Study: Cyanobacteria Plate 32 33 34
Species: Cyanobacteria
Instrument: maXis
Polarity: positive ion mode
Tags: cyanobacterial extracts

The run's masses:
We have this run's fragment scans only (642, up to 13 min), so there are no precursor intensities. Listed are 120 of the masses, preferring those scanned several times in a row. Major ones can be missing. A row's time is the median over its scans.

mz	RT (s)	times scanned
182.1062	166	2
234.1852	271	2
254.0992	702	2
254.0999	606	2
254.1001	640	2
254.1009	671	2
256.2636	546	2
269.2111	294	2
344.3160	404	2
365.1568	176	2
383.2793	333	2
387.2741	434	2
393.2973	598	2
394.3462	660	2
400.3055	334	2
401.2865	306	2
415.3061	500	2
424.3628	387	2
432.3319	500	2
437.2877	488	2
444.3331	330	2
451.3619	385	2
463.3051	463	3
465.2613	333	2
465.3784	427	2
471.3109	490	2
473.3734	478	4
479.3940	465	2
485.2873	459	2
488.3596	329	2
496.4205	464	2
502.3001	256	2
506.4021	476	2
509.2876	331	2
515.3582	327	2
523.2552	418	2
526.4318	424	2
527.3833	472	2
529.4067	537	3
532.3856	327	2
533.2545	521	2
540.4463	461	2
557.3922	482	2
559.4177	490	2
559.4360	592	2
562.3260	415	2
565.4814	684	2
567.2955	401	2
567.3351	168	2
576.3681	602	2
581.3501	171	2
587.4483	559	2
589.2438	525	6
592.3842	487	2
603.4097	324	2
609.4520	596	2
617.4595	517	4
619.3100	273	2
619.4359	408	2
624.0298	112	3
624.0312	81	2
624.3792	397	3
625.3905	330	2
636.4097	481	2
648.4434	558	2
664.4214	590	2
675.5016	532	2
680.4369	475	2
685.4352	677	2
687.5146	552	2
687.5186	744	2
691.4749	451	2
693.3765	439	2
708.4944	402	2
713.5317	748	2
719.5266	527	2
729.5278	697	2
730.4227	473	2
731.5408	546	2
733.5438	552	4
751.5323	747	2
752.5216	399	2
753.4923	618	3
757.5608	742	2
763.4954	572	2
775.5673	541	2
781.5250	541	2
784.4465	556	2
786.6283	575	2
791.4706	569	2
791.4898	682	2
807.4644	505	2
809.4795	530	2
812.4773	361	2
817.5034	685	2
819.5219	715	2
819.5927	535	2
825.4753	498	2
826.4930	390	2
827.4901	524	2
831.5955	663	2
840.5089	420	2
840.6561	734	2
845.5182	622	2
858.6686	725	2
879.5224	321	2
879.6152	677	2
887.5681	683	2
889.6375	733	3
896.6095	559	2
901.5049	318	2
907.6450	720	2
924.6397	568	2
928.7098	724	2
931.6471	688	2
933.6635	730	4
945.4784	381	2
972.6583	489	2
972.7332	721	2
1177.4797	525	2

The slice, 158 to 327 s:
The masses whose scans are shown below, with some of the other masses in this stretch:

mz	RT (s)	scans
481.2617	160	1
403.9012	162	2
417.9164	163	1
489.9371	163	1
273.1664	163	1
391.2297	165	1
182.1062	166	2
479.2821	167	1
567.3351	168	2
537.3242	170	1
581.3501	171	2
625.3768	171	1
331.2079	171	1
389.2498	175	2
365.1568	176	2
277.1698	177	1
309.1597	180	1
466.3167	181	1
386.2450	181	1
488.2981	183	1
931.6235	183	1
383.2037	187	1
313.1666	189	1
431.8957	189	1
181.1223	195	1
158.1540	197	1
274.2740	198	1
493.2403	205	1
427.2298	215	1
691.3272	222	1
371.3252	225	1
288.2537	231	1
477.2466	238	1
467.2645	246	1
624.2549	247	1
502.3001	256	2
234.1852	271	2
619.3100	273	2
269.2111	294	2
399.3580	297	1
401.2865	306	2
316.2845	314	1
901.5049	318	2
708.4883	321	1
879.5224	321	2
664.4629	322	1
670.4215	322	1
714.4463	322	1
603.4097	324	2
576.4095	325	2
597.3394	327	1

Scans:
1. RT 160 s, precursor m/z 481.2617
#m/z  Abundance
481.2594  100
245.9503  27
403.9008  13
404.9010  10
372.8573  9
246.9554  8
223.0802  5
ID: Composition C20H42NaO11+; not identified further. This ion alone may not settle the call.

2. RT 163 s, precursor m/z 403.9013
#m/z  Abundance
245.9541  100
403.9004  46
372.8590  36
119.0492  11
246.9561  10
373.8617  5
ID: Likely inorganic or metal-containing ion. (p = 0.80)

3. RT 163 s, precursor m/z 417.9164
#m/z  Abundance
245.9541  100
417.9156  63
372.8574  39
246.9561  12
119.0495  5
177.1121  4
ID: Likely inorganic or metal-containing ion. (p = 0.80)

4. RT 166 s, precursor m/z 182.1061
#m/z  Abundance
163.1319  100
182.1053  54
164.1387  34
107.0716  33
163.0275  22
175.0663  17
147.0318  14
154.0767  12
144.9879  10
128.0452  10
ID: No confident match or formula.

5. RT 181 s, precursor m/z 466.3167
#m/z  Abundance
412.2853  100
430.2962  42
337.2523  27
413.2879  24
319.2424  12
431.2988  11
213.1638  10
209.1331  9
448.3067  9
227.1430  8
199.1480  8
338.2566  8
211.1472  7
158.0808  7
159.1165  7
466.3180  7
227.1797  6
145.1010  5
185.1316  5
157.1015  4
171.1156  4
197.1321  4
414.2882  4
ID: [M+H]+, C26H43NO6, CC(CCC(=O)NCC(=O)O)C1CCC2C3C(O)CC4CC(O)CCC4(C)C3CC(O)C12C, glycocholic acid [level 2] Regioisomers cannot be ruled out by MS2. Class: Lipids and lipid-like molecules / Steroids and steroid derivatives.
Assigned peaks:
157.1015 C12H13+
158.0808 C7H12NO3+
159.1165 C12H15+
171.1156 C13H15+
185.1316 C14H17+
197.1321 C15H17+
199.1480 C15H19+
209.1331 C16H17+
211.1472 C16H19+
213.1638 C16H21+
227.1430 C16H19O+
227.1797 C17H23+
319.2424 C24H31+
337.2523 C24H33O+
412.2853 C26H38NO3+ (loss of 3 H2O)
430.2962 C26H40NO4+ (loss of 2 H2O)
448.3067 C26H42NO5+ (loss of H2O)
466.3180 precursor

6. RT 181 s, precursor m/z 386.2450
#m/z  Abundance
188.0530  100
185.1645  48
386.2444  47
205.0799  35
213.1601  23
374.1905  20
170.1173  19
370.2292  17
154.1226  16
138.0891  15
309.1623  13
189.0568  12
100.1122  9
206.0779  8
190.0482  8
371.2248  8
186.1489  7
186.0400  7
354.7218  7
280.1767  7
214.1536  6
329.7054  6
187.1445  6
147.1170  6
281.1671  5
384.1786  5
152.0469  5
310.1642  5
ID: Low-mass fragments fit 147.1170 C11H15+, 100.1122 C6H14N+.

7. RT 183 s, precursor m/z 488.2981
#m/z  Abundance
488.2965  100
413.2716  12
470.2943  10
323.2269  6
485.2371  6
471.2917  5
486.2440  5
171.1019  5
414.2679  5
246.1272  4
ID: Elutes with scan 5, and the two masses fit one molecule, C26H43NO6, as [M+H]+ there and [M+Na]+ here. That would make the ion C26H43NNaO6+.

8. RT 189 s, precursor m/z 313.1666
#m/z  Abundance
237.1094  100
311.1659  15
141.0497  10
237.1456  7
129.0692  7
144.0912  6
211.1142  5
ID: Best ion formula, uncertain: C20H22N2Na+. This ion alone may not settle the call. Much of the strong signal is not assigned to this ion.

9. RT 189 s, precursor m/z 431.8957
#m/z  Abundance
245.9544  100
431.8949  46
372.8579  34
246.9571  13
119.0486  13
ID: Tentative formulas, best first: C8H9BrClNNaO11+ 0.62. If right, neutral C8H9BrClNO11, [M+Na]+.

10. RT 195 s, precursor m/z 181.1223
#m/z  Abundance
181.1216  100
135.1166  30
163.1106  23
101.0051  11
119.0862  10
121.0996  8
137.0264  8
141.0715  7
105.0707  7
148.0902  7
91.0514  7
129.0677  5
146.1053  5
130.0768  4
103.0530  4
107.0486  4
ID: C11H17O2+; most likely C11H16O2 as [M+H]+. No structure assigned. (p = 0.83).
Possible structures for C11H16O2 [M+H]+ (probability):
Dihydroactinidiolide, CC1(C)CCCC2(C)OC(=O)C=C12, p=30%
2-cyclohexyl-3-methyl-2H-furan-5-one, CC1=CC(=O)OC1C1CCCCC1, p=7%
4-[(Z)-hex-1-enyl]-2-methyl-2H-furan-5-one, CCCCC=CC1=CC(C)OC1=O, p=5%
none of these, p=58%
Assigned peaks:
105.0707 C8H9+ (loss of C3H8O2)
107.0486 C7H7O+ (loss of C4H10O)
119.0862 C9H11+ (loss of C2H6O2)
130.0768 C10H10+•
135.1166 C10H15+ (loss of CH2O2)
163.1106 C11H15O+ (loss of H2O)
181.1216 precursor

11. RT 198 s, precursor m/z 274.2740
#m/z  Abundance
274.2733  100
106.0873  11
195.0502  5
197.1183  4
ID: Composition C16H36NO2+; not identified further. (p = 0.94).
Possible structures for C16H32O2 [M+NH4]+ (probability):
Palmitic acid, CCCCCCCCCCCCCCCC(=O)O, p=26%
none of these, p=74%
Assigned peaks:
106.0873 C4H12NO2+ (loss of C12H24)
274.2733 precursor

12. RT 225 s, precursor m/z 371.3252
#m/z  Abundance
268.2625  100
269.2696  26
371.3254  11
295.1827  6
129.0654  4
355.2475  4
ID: Best ion formula, uncertain: C21H43N2O3+. A better scan would help confirm this. (p = 0.81).
Assigned peaks:
129.0654 C5H9N2O2+
268.2625 C17H34NO+ (loss of C4H9NO2)
371.3254 precursor

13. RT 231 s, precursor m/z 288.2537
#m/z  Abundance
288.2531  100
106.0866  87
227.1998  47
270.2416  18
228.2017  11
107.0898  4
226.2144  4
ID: [M+H]+ of C16H33NO3; probably Lauryl diethanolamide, CCCCCCCCCCCC(=O)N(CCO)CCO or a near isomer. (p = 0.86). Class: Fatty Acyls.
Assigned peaks:
106.0866 C4H12NO2+ (loss of C12H22O)
227.1998 C14H27O2+ (loss of C2H7NO)
270.2416 C16H32NO2+ (loss of H2O)
288.2531 precursor

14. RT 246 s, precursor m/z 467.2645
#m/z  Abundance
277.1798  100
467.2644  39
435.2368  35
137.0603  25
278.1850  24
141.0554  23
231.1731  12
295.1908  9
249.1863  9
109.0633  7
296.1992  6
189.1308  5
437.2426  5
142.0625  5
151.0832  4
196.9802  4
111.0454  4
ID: Neutral losses: CH4O to 435.2368. Low-mass fragments fit 141.0554 C7H9O3+.

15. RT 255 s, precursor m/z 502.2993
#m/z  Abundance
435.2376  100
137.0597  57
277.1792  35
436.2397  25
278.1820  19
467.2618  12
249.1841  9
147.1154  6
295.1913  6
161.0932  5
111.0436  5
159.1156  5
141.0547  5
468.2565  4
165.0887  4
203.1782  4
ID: C25H44NO9+; most likely C25H40O9 as [M+NH4]+. No structure assigned. (p = 0.76).
Assigned peaks:
111.0436 C6H7O2+
137.0597 C8H9O2+
141.0547 C7H9O3+
159.1156 C12H15+
203.1782 C15H23+
249.1841 C16H25O2+
277.1792 C17H25O3+
295.1913 C17H27O4+
435.2376 C24H35O7+
467.2618 C25H39O8+ (loss of H2O + NH3)
468.2565 C24H38NO8+

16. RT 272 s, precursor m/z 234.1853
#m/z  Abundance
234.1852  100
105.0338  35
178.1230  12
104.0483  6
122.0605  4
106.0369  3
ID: [M+H]+ of C15H23NO; best candidate, uncertain: N,N-dibutylbenzamide, CCCCN(CCCC)C(=O)c1ccccc1. (p = 0.51).
Possible structures for C15H23NO [M+H]+ (probability):
N,N-dibutylbenzamide, CCCCN(CCCC)C(=O)c1ccccc1, p=51%
none of these, p=49%
Assigned peaks:
105.0338 C7H5O+ (loss of C8H19N)
122.0605 C7H8NO+ (loss of C8H16)
178.1230 C11H16NO+ (loss of C4H8)
234.1852 precursor

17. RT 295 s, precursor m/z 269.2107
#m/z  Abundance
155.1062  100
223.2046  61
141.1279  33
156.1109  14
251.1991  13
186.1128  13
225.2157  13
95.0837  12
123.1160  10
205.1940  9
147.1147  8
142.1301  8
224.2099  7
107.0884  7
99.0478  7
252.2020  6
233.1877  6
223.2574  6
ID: Composition C16H29O3+; not identified further. A better scan would help confirm this. (p = 0.91).
Assigned peaks:
123.1160 C9H15+ (loss of C7H14O3)
141.1279 C9H17O+ (loss of C7H12O2)
155.1062 C9H15O2+ (loss of C7H14O)
205.1940 C15H25+ (loss of CH2O2 + H2O)
223.2046 C15H27O+ (loss of CH2O2)
251.1991 C16H27O2+ (loss of H2O)

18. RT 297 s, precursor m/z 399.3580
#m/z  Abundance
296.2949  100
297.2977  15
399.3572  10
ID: [M+H]+ of C23H46N2O3; probably pendecamaine, CCCCCCCCCCCCCCCC(=O)NCCC[N+](C)(C)CC(=O)[O-] or a near isomer. (p = 0.80). Class: Carboxylic acids and derivatives.
Assigned peaks:
296.2949 C19H38NO+ (loss of C4H9NO2)
399.3572 precursor

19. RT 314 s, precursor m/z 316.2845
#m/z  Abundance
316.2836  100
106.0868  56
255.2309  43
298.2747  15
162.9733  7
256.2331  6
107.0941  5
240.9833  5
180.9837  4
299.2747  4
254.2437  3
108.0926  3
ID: [M+H]+ of C18H37NO3; probably N,N-bis(2-hydroxyethyl)tetradecanamide, CCCCCCCCCCCCCC(=O)N(CCO)CCO or a near isomer. (p = 0.74). Class: Fatty Acyls.
Assigned peaks:
106.0868 C4H12NO2+
255.2309 C16H31O2+ (loss of C2H7NO)
298.2747 C18H36NO2+ (loss of H2O)
316.2836 precursor

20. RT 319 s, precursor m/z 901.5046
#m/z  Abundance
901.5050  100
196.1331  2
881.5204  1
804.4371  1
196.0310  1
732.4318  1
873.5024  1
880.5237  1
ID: C47H70N6NaO10+; most likely C47H70N6O10 as [M+Na]+. No structure assigned. This ion alone may not settle the call. (p = 0.89).
Assigned peaks:
196.1331 C11H18NO2+
901.5050 precursor

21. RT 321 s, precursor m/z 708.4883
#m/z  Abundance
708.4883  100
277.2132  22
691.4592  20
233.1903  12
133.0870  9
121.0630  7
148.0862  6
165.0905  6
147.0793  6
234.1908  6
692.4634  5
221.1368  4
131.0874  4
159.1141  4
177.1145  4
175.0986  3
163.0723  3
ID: C36H70NO12+; most likely C36H66O12 as [M+NH4]+. No structure assigned. (p = 0.93).
Possible structures for C36H66O12 [M+NH4]+ (probability):
Octoxynol-11, CC(C)(C)CC(C)(C)c1ccc(OCCOCCOCCOCCOCCOCCOCCOCCOCCOCCOCCO)cc1, p=51%
CCCCCCCCc1ccc(OCCOCCOCCOCCOCCOCCOCCOCCOCCOCCOCCO)cc1, p=11%
none of these, p=38%
Assigned peaks:
133.0870 C6H13O3+
147.0793 C10H11O+
165.0905 C10H13O2+
175.0986 C11H13NO+•
177.1145 C11H15NO+•
221.1368 C10H21O5+
233.1903 C16H25O+
691.4592 C36H67O12+ (loss of NH3)
708.4883 precursor

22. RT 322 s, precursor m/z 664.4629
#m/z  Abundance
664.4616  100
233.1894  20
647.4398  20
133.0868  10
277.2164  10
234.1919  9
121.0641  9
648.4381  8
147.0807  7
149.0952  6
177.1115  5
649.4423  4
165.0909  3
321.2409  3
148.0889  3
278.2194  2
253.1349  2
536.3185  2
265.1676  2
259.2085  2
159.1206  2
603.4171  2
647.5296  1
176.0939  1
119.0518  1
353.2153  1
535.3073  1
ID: [M+NH4]+ of C34H62O11; best candidate, uncertain: Oxtoxynol-10, CC(C)(C)CC(C)(C)c1ccc(OCCOCCOCCOCCOCCOCCOCCOCCOCCOCCO)cc1. (p = 0.59). Class: Benzene and substituted derivatives.
Possible structures for C34H62O11 [M+NH4]+ (probability):
Oxtoxynol-10, CC(C)(C)CC(C)(C)c1ccc(OCCOCCOCCOCCOCCOCCOCCOCCOCCOCCO)cc1, p=59%
CCCCCCCCc1ccc(OCCOCCOCCOCCOCCOCCOCCOCCOCCOCCO)cc1, p=10%
CCCCCC(C)(C)c1ccc(OCCOCCOCCOCCOCCOCCOCCOCCOCCOCCO)cc1, p=4%
none of these, p=27%
Assigned peaks:
121.0641 C8H9O+
133.0868 C6H13O3+
147.0807 C10H11O+
148.0889 C10H12O+•
149.0952 C10H13O+
165.0909 C10H13O2+
177.1115 C8H17O4+
233.1894 C16H25O+
277.2164 C18H29O2+
321.2409 C20H33O3+
353.2153 C16H33O8+
535.3073 C26H47O11+ (loss of C8H19N)
647.4398 C34H63O11+ (loss of NH3)
664.4616 precursor

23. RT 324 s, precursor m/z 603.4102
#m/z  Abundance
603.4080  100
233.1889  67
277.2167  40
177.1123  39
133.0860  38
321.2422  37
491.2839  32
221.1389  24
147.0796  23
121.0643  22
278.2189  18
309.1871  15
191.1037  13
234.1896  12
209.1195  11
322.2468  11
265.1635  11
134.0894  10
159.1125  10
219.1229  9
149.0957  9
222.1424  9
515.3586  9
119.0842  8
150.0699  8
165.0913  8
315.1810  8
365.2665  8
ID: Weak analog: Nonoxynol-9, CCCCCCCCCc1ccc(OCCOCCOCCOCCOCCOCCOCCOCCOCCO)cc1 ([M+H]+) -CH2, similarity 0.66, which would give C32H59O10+.

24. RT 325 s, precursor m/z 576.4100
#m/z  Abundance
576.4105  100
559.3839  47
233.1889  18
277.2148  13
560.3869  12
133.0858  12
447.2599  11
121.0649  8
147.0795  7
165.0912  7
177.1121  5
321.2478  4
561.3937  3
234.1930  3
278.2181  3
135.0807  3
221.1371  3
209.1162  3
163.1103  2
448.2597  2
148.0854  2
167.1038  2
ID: [M+NH4]+ of C30H54O9, probably Anapoe-X-114, CC(C)(C)CC(C)(C)c1ccc(OCCOCCOCCOCCOCCOCCOCCOCCO)cc1. (p = 0.73). Class: Benzene and substituted derivatives.
Possible structures for C30H54O9 [M+NH4]+ (probability):
Anapoe-X-114, CC(C)(C)CC(C)(C)c1ccc(OCCOCCOCCOCCOCCOCCOCCOCCO)cc1, p=73%
CCCCCCCCc1ccc(OCCOCCOCCOCCOCCOCCOCCOCCO)cc1, p=4%
none of these, p=23%
Assigned peaks:
121.0649 C8H9O+
133.0858 C6H13O3+
135.0807 C9H11O+
147.0795 C10H11O+
165.0912 C10H13O2+
177.1121 C8H17O4+
209.1162 C12H17O3+
221.1371 C10H21O5+
233.1889 C16H25O+
277.2148 C18H29O2+
447.2599 C22H39O9+ (loss of C8H19N)
559.3839 C30H55O9+ (loss of NH3)
576.4105 precursor

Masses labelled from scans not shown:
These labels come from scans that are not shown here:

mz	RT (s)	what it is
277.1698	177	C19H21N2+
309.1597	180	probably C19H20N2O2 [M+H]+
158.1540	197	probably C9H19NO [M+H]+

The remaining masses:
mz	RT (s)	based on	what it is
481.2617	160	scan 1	probably C20H42NaO11+
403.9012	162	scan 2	probably an inorganic or metal-containing ion
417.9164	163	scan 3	probably an inorganic or metal-containing ion
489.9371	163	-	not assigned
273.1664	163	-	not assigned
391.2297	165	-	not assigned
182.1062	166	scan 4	not assigned
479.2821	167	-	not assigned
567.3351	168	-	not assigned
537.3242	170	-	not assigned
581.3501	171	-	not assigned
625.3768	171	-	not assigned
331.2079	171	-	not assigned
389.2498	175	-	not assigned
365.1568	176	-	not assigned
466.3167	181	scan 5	putatively glycocholic acid, C26H43NO6 [M+H]+
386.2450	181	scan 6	not assigned
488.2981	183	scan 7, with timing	probably [M+Na]+ of the molecule that gives 466.3167 (putatively glycocholic acid)
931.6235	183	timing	probably [2M+H]+ of the molecule that gives 466.3167 (putatively glycocholic acid)
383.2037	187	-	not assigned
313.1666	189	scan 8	tentatively C20H22N2Na+ (the spectrum may be mixed)
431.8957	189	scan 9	not assigned
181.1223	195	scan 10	probably C11H16O2 [M+H]+
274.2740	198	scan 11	C16H36NO2+
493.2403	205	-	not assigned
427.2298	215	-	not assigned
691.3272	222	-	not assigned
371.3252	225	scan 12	tentatively C21H43N2O3+
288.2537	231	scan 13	likely Lauryl diethanolamide or an isomer, C16H33NO3 [M+H]+, usually a lab contaminant
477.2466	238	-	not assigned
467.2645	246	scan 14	not assigned
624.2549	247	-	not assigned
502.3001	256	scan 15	probably C25H40O9 [M+NH4]+
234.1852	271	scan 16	tentatively N,N-dibutylbenzamide, C15H23NO [M+H]+, usually a lab contaminant
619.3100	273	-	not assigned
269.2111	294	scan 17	probably C16H29O3+
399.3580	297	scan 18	likely pendecamaine or an isomer, C23H46N2O3 [M+H]+, usually a lab contaminant
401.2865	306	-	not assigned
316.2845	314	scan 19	likely N,N-bis(2-hydroxyethyl)tetradecanamide or an isomer, C18H37NO3 [M+H]+, usually a lab contaminant
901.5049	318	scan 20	probably C47H70N6O10 [M+Na]+
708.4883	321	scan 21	probably C36H66O12 [M+NH4]+
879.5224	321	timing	probably [M+H]+ of the molecule that gives 901.5049 (C47H70N6O10)
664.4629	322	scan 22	tentatively Oxtoxynol-10, C34H62O11 [M+NH4]+, usually a lab contaminant
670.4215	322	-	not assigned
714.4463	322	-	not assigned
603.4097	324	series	likely an ethoxylated polymer, one of a series 44.026 Da apart in neutral mass
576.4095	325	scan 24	likely Anapoe-X-114, C30H54O9 [M+NH4]+, usually a lab contaminant
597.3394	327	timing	probably [M+K]+ of the molecule that gives 576.4095 (likely Anapoe-X-114), usually a lab contaminant

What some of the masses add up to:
- At 181 s, 3 masses probably come from one molecule, putatively glycocholic acid (C26H43NO6): 466.3167 [M+H]+, 488.2981 [M+Na]+ and 931.6235 [2M+H]+.
- At 318 s, 2 masses probably come from one molecule, C47H70N6O10: 901.5049 [M+Na]+ and 879.5224 [M+H]+.
- At 325 s, 2 masses probably come from one molecule, likely Anapoe-X-114 (C30H54O9), usually a lab contaminant: 576.4095 [M+NH4]+ and 597.3394 [M+K]+.